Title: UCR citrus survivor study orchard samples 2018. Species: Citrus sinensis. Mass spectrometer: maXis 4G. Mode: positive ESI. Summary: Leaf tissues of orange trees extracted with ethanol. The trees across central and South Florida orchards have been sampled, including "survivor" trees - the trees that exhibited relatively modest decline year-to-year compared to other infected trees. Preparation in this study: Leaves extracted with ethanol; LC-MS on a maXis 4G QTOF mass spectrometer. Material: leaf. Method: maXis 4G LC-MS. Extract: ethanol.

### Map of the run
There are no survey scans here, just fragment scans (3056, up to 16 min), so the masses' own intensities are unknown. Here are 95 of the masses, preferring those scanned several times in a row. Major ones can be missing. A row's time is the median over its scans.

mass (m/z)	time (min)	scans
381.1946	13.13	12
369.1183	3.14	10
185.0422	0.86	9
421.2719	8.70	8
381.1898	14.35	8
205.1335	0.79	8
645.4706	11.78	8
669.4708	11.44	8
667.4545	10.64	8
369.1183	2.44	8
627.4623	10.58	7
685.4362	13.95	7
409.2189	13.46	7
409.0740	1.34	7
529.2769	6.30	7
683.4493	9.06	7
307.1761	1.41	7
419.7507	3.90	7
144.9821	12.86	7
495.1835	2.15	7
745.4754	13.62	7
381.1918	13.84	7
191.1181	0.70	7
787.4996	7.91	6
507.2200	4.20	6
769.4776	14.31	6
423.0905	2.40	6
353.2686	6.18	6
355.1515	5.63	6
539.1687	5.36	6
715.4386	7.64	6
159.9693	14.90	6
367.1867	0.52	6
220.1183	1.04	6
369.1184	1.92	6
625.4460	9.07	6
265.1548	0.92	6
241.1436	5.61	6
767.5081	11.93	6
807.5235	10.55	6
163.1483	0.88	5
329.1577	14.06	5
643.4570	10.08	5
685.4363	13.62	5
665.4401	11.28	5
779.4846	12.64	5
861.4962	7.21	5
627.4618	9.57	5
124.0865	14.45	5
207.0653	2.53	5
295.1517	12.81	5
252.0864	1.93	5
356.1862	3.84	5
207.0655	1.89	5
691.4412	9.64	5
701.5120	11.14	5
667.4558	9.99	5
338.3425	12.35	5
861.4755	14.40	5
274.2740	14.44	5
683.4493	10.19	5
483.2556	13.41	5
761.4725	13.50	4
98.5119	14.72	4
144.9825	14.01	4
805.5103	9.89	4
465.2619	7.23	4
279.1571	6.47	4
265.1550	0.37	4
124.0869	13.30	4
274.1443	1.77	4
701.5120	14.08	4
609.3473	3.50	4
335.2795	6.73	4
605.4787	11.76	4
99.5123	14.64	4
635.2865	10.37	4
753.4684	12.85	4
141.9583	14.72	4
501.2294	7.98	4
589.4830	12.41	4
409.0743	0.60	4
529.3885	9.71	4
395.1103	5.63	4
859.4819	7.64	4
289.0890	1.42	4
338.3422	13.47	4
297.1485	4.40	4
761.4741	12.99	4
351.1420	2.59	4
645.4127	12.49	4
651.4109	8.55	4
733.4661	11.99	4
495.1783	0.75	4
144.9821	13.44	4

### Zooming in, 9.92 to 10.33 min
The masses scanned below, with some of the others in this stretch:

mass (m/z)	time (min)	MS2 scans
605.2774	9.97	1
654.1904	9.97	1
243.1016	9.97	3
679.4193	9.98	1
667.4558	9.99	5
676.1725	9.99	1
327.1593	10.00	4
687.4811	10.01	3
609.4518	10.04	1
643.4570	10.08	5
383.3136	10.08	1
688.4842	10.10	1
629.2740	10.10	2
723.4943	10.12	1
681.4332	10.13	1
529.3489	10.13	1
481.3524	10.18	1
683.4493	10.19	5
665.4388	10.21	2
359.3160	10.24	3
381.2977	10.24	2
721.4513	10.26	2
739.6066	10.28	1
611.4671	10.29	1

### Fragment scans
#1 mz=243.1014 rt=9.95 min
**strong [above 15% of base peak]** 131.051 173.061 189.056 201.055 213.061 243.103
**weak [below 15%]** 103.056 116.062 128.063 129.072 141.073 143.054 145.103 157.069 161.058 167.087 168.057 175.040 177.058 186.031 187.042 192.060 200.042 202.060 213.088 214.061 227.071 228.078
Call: Ion formula C15H15O3+; adduct and structure open. This scan alone may not settle the call.
Ranked candidates for C15H16O4 [M+H-H2O]+: 19% Auraptenol, C=C(C)C(O)Cc1c(OC)ccc2ccc(=O)oc12; 5% Micromarin F, COc1ccc2ccc(=O)oc2c1CC=C(C)CO; 76% not listed
Peak assignments: 116.062 = C9H8+•; 128.063 = C10H8+•; 168.057 = C12H8O+•; 173.061 = C11H9O2+; 175.040 = C10H7O3+; 189.056 = C11H9O3+; 201.055 = C12H9O3+; 227.071 = C14H11O3+; 243.103 = C15H15O3+ (precursor)

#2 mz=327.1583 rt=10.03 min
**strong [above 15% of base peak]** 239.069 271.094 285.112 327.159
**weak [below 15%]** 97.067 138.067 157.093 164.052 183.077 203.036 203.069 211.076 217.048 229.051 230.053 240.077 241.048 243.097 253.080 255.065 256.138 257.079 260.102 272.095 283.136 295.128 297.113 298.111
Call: Ion formula C20H23O4+; adduct and structure open. This scan alone may not settle the call.

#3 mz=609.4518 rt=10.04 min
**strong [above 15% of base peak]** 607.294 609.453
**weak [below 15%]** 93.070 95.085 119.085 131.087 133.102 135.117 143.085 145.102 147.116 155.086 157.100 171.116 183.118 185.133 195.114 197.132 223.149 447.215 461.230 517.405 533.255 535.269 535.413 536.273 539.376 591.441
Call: Ion formula probably C39H61O5+.

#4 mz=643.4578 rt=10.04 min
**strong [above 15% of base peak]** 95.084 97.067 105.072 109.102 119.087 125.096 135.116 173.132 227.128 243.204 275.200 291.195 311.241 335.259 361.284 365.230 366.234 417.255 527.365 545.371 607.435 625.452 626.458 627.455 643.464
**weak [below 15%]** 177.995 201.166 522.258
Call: Losses from the precursor: 2 H2O to 607.435. Fragments with one fitting formula: 173.132 C13H17+, 135.116 C10H15+, 109.102 C8H13+.

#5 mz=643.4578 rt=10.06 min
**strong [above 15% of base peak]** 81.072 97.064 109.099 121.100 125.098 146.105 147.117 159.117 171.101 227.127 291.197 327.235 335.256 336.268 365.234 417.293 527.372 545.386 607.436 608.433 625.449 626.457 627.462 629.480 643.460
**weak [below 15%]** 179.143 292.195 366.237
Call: Ion formula probably C39H63O7+. This scan alone may not settle the call.
Peak assignments: 97.064 = C6H9O+; 121.100 = C9H13+; 147.117 = C11H15+; 159.117 = C12H15+; 171.101 = C9H15O3+; 179.143 = C12H19O+; 227.127 = C12H19O4+; 291.197 = C18H27O3+; 335.256 = C21H35O3+; 336.268 = C21H36O3+•; 527.372 = C33H51O5+; 545.386 = C33H53O6+; 607.436 = C39H59O5+; 625.449 = C39H61O6+; 626.457 = C39H62O6+•; 643.460 = C39H63O7+ (precursor)

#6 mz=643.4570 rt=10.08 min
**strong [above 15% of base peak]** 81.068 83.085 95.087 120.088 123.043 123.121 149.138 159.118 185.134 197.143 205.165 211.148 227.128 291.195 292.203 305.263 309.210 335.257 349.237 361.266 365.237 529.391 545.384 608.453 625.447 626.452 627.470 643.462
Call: Ion formula probably C39H63O7+.

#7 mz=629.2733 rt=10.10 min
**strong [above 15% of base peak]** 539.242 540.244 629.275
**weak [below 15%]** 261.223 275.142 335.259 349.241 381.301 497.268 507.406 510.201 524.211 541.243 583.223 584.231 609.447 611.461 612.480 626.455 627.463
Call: Ion C36H38N4NaO5+, likely [M+Na]+ of C36H38N4O5; structure open.

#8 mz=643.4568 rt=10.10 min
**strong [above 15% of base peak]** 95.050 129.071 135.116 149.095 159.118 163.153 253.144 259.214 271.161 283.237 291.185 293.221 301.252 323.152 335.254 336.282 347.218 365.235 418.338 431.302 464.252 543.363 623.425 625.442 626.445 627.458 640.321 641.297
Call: Ion formula probably C39H63O7+. This scan alone may not settle the call.

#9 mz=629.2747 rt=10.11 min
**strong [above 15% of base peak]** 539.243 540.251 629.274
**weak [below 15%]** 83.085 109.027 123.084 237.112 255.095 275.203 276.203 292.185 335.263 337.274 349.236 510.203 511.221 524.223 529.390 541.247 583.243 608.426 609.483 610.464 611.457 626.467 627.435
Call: Ion C36H38N4NaO5+, likely [M+Na]+ of C36H38N4O5; structure open.

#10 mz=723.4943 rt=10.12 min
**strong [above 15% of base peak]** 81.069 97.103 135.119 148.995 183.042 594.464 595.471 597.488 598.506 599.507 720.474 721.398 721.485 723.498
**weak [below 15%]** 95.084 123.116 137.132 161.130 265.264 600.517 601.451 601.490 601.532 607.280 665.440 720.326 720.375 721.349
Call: Ion formula probably C41H72O8P+. This scan alone may not settle the call.

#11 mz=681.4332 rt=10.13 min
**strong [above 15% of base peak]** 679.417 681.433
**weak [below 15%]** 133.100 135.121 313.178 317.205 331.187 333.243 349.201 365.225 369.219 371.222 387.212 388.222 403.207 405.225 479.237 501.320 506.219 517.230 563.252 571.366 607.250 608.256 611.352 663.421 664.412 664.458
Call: Formula candidates: C36H61N2O10+ 0.66. The first would be C36H60N2O10 as [M+H]+. Under C36H61N2O10+: fragments: 663.421 C36H59N2O9+, 611.352 C31H51N2O10+, 571.366 C34H51O7+, 501.320 C30H45O6+, 479.237 C24H35N2O8+, 403.207 C18H31N2O8+, 387.212 C18H31N2O7+, 371.222 C23H31O4+, 369.219 C22H29N2O3+, 365.225 C28H29+, 349.201 C20H29O5+, 333.243 C21H33O3+, 331.187 C15H27N2O6+, 317.205 C15H29N2O5+. Losses from the precursor: H2O to 663.421.

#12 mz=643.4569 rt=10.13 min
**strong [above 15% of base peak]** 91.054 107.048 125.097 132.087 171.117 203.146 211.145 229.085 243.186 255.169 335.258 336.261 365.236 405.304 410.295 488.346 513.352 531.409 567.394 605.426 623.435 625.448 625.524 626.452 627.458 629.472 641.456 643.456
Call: Ion formula probably C39H63O7+. This scan alone may not settle the call.

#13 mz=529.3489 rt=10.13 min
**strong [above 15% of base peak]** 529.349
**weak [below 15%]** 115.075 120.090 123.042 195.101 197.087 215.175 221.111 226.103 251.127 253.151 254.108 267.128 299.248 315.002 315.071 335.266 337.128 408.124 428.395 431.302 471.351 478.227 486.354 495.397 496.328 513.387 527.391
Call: Ion formula probably C30H50NaO6+. This scan alone may not settle the call.

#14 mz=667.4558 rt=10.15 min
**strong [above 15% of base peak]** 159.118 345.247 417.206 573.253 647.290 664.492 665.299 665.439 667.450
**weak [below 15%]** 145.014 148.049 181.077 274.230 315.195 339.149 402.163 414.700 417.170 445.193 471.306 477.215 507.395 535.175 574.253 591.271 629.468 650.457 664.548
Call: Ion formula probably C39H64NaO7+. This scan alone may not settle the call.

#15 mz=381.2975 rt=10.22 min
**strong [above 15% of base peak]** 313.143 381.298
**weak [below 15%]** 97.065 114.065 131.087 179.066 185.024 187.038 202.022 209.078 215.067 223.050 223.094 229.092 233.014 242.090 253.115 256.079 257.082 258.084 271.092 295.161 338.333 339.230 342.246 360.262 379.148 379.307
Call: Fragments with one fitting formula: 114.065 C4H8N3O+, 97.065 C6H9O+.

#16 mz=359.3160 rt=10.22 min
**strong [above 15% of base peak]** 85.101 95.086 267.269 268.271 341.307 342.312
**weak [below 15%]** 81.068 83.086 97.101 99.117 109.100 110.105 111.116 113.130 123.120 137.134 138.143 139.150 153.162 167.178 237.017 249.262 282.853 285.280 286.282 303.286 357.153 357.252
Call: Likely the lipid MG 18:0 (C21H42O4, [M+H]+).
Peak assignments: 83.086 = C6H11+; 85.101 = C6H13+; 95.086 = C7H11+; 97.101 = C7H13+; 109.100 = C8H13+; 111.116 = C8H15+; 167.178 = C12H23+; 267.269 = C18H35O+; 285.280 = C18H37O2+; 341.307 = C21H41O3+

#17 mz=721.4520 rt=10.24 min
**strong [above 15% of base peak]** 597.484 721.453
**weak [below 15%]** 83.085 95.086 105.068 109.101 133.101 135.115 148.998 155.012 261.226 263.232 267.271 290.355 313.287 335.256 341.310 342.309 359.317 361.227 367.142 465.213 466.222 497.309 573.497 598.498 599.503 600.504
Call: Fragments with one fitting formula: 133.101 C10H13+, 109.101 C8H13+, 95.086 C7H11+, 83.085 C6H11+.

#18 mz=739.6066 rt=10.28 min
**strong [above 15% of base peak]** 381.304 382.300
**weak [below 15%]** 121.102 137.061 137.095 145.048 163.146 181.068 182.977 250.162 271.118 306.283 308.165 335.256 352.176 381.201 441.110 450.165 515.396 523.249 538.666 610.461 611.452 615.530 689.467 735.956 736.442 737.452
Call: Comes out with scan 16, and the two masses fit one molecule, C21H42O4, as [M+H]+ there and [2M+Na]+ here. That would make the ion C42H84NaO8+.

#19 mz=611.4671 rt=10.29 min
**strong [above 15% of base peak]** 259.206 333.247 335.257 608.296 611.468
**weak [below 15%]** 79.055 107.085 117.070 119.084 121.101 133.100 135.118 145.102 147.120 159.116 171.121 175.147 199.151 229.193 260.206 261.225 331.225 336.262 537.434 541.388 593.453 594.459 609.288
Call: Ion formula probably C39H63O5+.

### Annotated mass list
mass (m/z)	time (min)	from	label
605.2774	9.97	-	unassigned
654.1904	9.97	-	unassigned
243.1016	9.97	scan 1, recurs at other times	probably C15H15O3+ (perhaps background, or a peak's tail)
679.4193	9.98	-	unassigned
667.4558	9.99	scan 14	tentatively C39H64NaO7+
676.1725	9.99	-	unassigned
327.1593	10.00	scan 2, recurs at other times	probably C20H23O4+ (perhaps background, or a peak's tail)
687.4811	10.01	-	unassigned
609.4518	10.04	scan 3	tentatively C39H61O5+
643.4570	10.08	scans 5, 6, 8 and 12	tentatively C39H63O7+
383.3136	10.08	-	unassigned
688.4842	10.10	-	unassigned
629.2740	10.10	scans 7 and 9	probably C36H38N4O5 [M+Na]+
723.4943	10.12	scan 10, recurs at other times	tentatively C41H72O8P+ (perhaps background, or a peak's tail)
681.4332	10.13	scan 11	unassigned
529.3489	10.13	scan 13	tentatively C30H50NaO6+
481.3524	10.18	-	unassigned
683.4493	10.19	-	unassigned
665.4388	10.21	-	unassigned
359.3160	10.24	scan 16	likely MG 18:0, C21H42O4 [M+H]+
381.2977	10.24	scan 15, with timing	probably [M+Na]+ of the molecule that gives 359.3160 (likely MG 18:0)
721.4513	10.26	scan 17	unassigned
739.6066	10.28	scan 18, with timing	probably [2M+Na]+ of the molecule that gives 359.3160 (likely MG 18:0)
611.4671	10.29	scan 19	tentatively C39H63O5+

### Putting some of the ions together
- At 10.24 min, 3 masses probably come from one molecule, likely MG 18:0 (C21H42O4): 359.3160 [M+H]+, 381.2977 [M+Na]+ and 739.6066 [2M+Na]+.